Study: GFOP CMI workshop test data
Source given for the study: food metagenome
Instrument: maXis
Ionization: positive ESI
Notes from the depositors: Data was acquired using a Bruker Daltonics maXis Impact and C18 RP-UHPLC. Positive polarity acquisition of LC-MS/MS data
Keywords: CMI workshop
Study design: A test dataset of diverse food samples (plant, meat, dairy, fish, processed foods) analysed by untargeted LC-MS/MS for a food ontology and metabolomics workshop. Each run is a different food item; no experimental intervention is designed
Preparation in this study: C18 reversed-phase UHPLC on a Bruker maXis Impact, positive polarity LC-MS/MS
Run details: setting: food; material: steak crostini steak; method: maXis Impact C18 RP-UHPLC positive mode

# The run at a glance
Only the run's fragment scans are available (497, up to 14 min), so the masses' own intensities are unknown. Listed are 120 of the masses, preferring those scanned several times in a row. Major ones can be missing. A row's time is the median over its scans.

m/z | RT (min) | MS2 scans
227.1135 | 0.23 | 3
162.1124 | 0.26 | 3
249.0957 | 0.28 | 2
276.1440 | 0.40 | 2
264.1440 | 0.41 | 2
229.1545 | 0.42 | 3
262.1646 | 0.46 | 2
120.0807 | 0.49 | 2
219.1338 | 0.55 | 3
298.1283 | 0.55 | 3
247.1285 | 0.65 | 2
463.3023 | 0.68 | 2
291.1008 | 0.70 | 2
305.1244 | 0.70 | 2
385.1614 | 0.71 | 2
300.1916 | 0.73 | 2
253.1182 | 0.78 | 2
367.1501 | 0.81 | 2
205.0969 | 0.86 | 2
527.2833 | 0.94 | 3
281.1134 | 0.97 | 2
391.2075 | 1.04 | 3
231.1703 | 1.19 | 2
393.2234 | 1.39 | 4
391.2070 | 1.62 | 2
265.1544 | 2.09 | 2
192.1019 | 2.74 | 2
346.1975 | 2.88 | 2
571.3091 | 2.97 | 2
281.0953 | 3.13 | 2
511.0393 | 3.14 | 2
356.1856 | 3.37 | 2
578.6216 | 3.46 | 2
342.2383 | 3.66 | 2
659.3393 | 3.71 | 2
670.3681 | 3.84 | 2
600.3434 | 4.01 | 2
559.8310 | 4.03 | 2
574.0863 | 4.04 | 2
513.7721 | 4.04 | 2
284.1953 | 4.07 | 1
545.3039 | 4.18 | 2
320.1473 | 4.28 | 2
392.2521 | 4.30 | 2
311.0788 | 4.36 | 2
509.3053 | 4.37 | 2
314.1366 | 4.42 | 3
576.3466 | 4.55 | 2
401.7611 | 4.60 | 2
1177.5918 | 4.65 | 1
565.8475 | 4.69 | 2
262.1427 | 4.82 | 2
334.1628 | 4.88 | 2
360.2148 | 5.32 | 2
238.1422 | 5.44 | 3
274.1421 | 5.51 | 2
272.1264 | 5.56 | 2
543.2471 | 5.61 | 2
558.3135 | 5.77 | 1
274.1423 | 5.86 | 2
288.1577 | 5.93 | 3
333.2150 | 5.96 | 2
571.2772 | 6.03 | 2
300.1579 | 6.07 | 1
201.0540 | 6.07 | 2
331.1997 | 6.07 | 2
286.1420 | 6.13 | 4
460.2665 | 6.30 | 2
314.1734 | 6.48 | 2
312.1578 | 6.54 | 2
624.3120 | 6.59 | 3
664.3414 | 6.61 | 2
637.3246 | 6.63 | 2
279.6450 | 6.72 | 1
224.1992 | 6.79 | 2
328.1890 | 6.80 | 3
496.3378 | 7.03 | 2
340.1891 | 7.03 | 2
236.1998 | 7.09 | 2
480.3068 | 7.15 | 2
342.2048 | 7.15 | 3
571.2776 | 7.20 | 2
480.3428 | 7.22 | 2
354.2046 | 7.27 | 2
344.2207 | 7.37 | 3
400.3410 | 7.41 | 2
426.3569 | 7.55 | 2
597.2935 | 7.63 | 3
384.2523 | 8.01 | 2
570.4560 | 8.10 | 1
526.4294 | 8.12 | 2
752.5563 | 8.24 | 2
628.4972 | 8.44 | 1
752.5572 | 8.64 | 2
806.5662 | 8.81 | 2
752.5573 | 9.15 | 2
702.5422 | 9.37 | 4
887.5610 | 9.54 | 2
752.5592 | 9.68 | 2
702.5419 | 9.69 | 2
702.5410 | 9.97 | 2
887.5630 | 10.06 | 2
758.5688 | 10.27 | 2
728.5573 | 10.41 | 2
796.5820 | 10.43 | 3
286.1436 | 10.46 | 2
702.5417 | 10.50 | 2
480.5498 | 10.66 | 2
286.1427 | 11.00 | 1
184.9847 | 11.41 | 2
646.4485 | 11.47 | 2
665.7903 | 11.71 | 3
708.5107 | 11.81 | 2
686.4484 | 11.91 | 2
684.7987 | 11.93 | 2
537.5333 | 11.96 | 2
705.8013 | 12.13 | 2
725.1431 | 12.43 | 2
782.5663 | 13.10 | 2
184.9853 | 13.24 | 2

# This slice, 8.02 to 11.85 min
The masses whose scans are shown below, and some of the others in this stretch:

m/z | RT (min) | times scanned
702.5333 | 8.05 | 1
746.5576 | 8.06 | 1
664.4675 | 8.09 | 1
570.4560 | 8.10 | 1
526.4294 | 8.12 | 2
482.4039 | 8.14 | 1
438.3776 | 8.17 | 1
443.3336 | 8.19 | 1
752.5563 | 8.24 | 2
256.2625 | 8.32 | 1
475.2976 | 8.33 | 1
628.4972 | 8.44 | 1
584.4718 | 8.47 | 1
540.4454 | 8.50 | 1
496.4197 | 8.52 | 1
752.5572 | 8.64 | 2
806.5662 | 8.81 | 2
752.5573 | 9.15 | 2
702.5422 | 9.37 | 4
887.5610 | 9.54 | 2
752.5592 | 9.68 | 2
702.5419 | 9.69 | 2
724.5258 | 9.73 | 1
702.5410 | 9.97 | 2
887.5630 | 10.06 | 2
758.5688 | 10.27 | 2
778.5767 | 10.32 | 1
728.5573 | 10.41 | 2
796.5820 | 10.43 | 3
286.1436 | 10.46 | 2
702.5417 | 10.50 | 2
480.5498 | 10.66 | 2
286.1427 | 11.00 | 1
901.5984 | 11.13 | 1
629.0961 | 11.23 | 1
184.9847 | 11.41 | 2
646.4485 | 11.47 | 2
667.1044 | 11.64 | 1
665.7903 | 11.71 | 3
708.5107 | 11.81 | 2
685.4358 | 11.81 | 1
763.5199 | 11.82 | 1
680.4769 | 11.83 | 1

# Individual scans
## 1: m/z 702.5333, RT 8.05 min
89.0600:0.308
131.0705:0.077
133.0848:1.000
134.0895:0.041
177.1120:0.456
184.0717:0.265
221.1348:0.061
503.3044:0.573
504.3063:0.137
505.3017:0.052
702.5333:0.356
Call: Tentative composition C35H76NO12+.
Ranked candidates for C35H72O12 [M+NH4]+:
  CCCCCCCCCCCCCOCCOCCOCCOCCOCCOCCOCCOCCOCCOCCOCCO (0.26)
  CCCCCCCCCCCC(C)OCCOCCOCCOCCOCCOCCOCCOCCOCCOCCOCCO (in silico) (0.04)
  not listed (0.70)

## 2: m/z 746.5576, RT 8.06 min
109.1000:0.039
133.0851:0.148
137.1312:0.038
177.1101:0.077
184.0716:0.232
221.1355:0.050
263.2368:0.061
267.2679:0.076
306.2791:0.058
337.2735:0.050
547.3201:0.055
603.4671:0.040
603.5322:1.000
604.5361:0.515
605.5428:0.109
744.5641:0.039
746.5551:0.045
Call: Neutral losses: C2H8NO4P to 605.5428. Formula candidates: C44H76NO8+, score 0.08.

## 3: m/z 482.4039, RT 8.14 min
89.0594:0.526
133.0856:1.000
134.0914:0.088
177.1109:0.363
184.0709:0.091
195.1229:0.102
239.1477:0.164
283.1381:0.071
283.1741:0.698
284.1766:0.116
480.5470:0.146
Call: Peaks explained: 283.1741 C12H27O7+, 239.1477 C10H23O6+, 195.1229 C8H19O5+. C25H56NO7+; most likely C25H52O7 as [M+NH4]+. No structure assigned. Class: Organooxygen compounds.
Ranked candidates for C25H52O7 [M+NH4]+:
  CCCCCCCCCCCCCOCCOCCOCCOCCOCCOCCO (0.24)
  CCCCCCCCCCCC(C)OCCOCCOCCOCCOCCOCCO (in silico) (0.08)
  not listed (0.68)

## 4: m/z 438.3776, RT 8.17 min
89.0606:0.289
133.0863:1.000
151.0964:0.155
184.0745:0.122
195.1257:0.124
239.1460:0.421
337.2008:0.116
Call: Fragments: 239.1460 C10H23O6+, 151.0964 C6H15O4+. C23H52NO6+; most likely C23H48O6 as [M+NH4]+. No structure assigned. Class: Organooxygen compounds.
Ranked candidates for C23H48O6 [M+NH4]+:
  2-[2-[2-[2-(2-tridecoxyethoxy)ethoxy]ethoxy]ethoxy]ethanol, CCCCCCCCCCCCCOCCOCCOCCOCCOCCO (0.15)
  CCCCCCCCCCCC(C)OCCOCCOCCOCCOCCO (in silico) (0.05)
  not listed (0.80)

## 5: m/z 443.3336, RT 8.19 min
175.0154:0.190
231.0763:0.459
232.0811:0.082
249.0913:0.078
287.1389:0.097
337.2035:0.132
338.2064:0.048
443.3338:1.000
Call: Comes out with scan 4, and together they fit one molecule, C23H48O6, as [M+NH4]+ there and [M+Na]+ here. The ion is then C23H48NaO6+.

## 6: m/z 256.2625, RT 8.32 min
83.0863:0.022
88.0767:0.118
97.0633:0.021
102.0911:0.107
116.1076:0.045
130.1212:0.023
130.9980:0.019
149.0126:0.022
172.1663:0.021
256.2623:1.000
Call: Assigned ions: 116.1076 C6H14NO+, 102.0911 C5H12NO+, 88.0767 C4H10NO+. [M+H]+ of C16H33NO; probably Palmitamide, CCCCCCCCCCCCCCCC(N)=O or a near isomer. Class: Fatty Acyls.

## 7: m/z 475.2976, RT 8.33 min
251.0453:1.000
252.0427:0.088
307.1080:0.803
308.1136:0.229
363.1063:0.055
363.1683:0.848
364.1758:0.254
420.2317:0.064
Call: Assigned product ions: 363.1683 C20H28O4P+, 307.1080 C16H20O4P+, 251.0453 C12H12O4P+. C28H44O4P+; most likely C28H43O4P as [M+H]+. No structure assigned.

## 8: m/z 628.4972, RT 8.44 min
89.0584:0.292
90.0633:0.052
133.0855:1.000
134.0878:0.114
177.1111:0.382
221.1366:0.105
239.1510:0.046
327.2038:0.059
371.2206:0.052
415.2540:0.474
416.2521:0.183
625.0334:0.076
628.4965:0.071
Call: Peaks explained: 415.2540 C18H39O10+, 133.0855 C6H13O3+. C32H70NO10+; most likely C32H66O10 as [M+NH4]+. No structure assigned. Class: Organooxygen compounds.
Ranked candidates for C32H66O10 [M+NH4]+:
  CCCCCCCCCCCCCCOCCOCCOCCOCCOCCOCCOCCOCCOCCO (0.29)
  CCCCCCCCCCCCC(C)OCCOCCOCCOCCOCCOCCOCCOCCOCCO (in silico) (0.04)
  not listed (0.67)

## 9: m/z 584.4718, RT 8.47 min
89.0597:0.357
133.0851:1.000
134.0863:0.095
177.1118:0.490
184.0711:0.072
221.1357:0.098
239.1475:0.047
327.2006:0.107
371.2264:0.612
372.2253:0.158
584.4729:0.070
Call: Assigned ions: 372.2253 C15H34NO9+, 371.2264 C16H35O9+, 327.2006 C14H31O8+, 177.1118 C8H17O4+, 133.0851 C6H13O3+, 89.0597 C4H9O2+. [M+NH4]+ of C30H62O9; a weak lead is CCCCCCCCCCCCCCOCCOCCOCCOCCOCCOCCOCCOCCO or something close to it. Class: Organooxygen compounds.

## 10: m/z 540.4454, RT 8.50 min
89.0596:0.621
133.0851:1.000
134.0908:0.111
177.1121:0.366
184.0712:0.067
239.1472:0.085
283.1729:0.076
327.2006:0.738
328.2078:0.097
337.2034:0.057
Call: Fragment formulas: 327.2006 C14H31O8+, 239.1472 C10H23O6+. [M+NH4]+ of C28H58O8; a weak lead is CCCCCCCCCCCCCCOCCOCCOCCOCCOCCOCCOCCO or something close to it. Class: Organooxygen compounds.

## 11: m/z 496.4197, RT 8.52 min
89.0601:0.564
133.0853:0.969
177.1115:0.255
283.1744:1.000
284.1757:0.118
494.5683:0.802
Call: C26H58NO7+; most likely C26H54O7 as [M+NH4]+. No structure assigned. This scan alone may not settle the call.
Ranked candidates for C26H54O7 [M+NH4]+:
  3,6,9,12,15,18-Hexaoxadotriacontan-1-ol, CCCCCCCCCCCCCCOCCOCCOCCOCCOCCOCCO (0.35)
  not listed (0.65)

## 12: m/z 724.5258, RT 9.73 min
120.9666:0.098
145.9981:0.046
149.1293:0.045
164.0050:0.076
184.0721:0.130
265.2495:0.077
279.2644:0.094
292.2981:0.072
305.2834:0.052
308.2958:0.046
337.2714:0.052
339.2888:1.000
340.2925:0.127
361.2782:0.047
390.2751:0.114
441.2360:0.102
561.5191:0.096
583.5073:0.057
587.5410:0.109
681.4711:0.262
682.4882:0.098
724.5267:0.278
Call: Assigned ions: 587.5410 C37H72NaO3+, 441.2360 C21H39NaO6P+. Tentative composition C39H76NNaO7P+. Class: Glycerophospholipids.

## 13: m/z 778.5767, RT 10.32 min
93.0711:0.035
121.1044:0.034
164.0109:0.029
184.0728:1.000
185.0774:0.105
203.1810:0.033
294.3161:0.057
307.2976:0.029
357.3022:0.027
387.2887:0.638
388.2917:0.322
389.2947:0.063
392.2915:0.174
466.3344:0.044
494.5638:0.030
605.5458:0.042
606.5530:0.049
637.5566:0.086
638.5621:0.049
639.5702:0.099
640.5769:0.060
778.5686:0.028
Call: Peaks explained: 639.5702 C43H75O3+, 638.5621 C39H77NO3P+, 387.2887 C25H39O3+, 294.3161 C20H40N+, 184.0728 C5H15NO4P+. Tentative composition C45H81NO7P+. Class: Glycerophospholipids.

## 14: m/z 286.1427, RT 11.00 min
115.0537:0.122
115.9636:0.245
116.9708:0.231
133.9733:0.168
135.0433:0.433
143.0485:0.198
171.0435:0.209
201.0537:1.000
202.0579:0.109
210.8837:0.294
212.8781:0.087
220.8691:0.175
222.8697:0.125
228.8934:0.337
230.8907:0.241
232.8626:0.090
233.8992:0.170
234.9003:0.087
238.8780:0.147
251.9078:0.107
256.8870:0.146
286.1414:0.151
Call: Assigned product ions: 201.0537 C12H9O3+, 171.0435 C11H7O2+, 143.0485 C10H7O+, 135.0433 C8H7O2+. The ion is C17H20NO3+. Much of the strong signal is not assigned to this ion.

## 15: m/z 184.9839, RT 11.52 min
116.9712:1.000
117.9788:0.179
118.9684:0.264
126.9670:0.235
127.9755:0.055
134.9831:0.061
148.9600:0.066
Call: Likely inorganic or metal-containing ion.

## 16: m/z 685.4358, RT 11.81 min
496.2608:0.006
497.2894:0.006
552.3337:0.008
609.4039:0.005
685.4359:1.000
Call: Tentative composition C42H63NaO4P+. This ion alone may not settle the call.

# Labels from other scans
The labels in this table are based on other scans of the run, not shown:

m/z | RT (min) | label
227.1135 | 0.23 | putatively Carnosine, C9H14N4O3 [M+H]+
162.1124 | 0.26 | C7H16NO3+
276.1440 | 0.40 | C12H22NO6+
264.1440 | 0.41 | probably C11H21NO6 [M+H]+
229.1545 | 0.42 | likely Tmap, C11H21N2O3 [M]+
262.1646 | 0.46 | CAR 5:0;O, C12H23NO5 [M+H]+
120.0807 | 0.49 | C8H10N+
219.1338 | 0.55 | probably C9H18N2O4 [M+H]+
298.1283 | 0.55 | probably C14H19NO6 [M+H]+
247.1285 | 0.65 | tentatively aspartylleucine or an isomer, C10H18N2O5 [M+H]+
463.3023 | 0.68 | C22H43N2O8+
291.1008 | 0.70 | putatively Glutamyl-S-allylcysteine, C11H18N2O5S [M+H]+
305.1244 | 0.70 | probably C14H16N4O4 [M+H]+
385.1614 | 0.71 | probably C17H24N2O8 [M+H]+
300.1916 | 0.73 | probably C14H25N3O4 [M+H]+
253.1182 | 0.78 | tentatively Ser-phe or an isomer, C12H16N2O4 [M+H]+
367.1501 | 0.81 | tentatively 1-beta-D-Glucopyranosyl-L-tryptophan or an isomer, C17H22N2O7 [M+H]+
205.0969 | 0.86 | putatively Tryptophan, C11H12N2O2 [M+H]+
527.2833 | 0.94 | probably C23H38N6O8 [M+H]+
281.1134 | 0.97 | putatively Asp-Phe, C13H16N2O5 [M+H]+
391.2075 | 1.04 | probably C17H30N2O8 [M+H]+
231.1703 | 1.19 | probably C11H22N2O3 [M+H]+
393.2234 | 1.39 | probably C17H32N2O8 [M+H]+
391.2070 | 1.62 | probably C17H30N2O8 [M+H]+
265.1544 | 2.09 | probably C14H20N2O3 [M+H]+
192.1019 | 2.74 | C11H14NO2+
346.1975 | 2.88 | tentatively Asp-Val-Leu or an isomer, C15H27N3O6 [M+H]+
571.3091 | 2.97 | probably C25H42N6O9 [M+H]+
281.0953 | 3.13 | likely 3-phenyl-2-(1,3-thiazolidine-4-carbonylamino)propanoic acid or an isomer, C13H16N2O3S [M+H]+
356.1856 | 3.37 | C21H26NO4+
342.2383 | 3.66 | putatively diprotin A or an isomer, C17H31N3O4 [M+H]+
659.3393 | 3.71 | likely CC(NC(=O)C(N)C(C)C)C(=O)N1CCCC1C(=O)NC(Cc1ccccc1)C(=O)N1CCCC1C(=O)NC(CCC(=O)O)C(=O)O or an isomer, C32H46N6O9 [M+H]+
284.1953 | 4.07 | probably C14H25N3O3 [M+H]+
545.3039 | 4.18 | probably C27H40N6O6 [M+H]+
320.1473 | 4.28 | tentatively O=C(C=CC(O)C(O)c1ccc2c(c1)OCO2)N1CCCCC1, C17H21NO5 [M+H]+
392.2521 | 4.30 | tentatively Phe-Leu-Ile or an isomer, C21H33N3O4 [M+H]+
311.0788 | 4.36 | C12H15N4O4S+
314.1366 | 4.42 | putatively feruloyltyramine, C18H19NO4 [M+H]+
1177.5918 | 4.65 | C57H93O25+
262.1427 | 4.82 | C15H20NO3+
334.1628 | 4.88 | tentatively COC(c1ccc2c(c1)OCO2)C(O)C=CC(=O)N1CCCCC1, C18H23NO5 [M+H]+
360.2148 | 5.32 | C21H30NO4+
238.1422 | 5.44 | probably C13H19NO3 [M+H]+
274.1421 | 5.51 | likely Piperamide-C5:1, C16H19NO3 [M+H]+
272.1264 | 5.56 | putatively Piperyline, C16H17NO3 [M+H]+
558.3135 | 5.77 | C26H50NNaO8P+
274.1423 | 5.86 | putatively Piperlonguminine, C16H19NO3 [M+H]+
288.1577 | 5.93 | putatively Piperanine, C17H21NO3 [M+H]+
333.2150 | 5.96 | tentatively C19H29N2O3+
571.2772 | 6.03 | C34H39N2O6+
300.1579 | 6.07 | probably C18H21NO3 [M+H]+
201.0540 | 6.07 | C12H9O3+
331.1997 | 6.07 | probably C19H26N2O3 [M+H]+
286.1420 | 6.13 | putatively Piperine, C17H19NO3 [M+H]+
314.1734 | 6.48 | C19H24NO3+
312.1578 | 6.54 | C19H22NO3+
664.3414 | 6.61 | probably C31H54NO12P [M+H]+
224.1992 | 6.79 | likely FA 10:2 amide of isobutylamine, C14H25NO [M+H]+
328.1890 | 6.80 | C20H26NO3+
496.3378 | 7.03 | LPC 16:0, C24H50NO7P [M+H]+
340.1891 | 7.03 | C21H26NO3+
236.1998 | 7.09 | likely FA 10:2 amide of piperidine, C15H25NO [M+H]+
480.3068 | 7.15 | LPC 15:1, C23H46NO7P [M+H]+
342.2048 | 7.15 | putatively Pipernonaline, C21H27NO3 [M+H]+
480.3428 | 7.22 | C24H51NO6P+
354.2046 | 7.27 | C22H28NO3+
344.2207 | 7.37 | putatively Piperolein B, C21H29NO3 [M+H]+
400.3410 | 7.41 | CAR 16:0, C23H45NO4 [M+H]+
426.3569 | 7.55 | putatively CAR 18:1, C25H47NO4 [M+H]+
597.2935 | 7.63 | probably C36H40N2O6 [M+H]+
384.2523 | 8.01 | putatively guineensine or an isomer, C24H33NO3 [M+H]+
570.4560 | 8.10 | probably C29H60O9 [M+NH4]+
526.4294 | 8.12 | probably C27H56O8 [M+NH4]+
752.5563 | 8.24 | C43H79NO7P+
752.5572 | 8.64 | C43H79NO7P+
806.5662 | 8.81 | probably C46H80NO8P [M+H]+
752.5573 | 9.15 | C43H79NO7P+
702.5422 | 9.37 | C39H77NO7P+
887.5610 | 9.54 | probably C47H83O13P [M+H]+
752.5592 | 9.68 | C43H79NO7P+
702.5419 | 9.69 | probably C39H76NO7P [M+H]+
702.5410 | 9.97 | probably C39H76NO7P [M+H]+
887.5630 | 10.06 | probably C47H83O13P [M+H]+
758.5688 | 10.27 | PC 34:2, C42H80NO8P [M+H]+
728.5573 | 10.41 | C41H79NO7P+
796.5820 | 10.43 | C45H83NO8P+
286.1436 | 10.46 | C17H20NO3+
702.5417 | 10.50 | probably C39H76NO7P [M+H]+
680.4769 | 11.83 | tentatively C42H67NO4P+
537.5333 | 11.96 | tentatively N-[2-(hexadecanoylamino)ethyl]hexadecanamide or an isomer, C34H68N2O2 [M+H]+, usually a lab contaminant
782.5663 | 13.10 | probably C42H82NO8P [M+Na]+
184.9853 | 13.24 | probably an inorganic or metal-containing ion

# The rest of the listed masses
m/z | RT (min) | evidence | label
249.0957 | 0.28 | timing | probably [M+Na]+ of the molecule that gives 227.1135 (putatively Carnosine)
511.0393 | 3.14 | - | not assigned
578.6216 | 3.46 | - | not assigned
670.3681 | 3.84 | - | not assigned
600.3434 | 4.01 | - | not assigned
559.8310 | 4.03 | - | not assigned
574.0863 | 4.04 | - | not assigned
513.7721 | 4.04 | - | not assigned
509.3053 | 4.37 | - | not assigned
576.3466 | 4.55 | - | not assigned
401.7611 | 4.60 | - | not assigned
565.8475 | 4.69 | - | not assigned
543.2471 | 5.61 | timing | probably [2M+H]+ of the molecule that gives 272.1264 (putatively Piperyline)
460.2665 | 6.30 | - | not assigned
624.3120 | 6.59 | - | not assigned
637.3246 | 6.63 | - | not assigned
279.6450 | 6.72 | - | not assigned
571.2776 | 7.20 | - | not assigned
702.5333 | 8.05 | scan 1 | tentatively C35H76NO12+
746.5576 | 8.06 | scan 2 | not assigned
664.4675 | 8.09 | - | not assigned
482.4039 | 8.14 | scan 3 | probably C25H52O7 [M+NH4]+
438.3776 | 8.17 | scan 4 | probably C23H48O6 [M+NH4]+
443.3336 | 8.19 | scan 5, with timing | probably [M+Na]+ of the molecule that gives 438.3776 (C23H48O6)
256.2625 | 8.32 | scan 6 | likely Palmitamide or an isomer, C16H33NO [M+H]+, usually a lab contaminant
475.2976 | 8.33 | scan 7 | probably C28H43O4P [M+H]+
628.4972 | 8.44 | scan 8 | probably C32H66O10 [M+NH4]+
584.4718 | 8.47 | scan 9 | tentatively CCCCCCCCCCCCCCOCCOCCOCCOCCOCCOCCOCCOCCO or an isomer, C30H62O9 [M+NH4]+, usually a lab contaminant
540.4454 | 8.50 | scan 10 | tentatively CCCCCCCCCCCCCCOCCOCCOCCOCCOCCOCCOCCO or an isomer, C28H58O8 [M+NH4]+, usually a lab contaminant
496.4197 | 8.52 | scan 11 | probably C26H54O7 [M+NH4]+
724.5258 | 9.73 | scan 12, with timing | probably [M+Na]+ of the molecule that gives 702.5419 (C39H76NO7P)
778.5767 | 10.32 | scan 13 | tentatively C45H81NO7P+
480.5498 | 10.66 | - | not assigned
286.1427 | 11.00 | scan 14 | probably C17H20NO3+ (the spectrum may be mixed)
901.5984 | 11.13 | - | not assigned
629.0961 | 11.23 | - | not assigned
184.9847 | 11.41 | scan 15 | probably an inorganic or metal-containing ion
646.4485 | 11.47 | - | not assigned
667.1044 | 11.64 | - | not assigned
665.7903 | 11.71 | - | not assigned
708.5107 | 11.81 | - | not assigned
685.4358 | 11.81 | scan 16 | tentatively C42H63NaO4P+
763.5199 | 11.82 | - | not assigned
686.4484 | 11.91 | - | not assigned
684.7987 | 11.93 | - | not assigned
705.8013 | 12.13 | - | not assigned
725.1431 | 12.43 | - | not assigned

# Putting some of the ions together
- At 0.23 min, 2 masses probably come from one molecule, putatively Carnosine (C9H14N4O3): 227.1135 [M+H]+ and 249.0957 [M+Na]+.
- At 5.56 min, 2 masses probably come from one molecule, putatively Piperyline (C16H17NO3): 272.1264 [M+H]+ and 543.2471 [2M+H]+.
- At 8.17 min, 2 masses probably come from one molecule, C23H48O6: 438.3776 [M+NH4]+ and 443.3336 [M+Na]+.
- At 9.69 min, 2 masses probably come from one molecule, C39H76NO7P: 702.5419 [M+H]+ and 724.5258 [M+Na]+.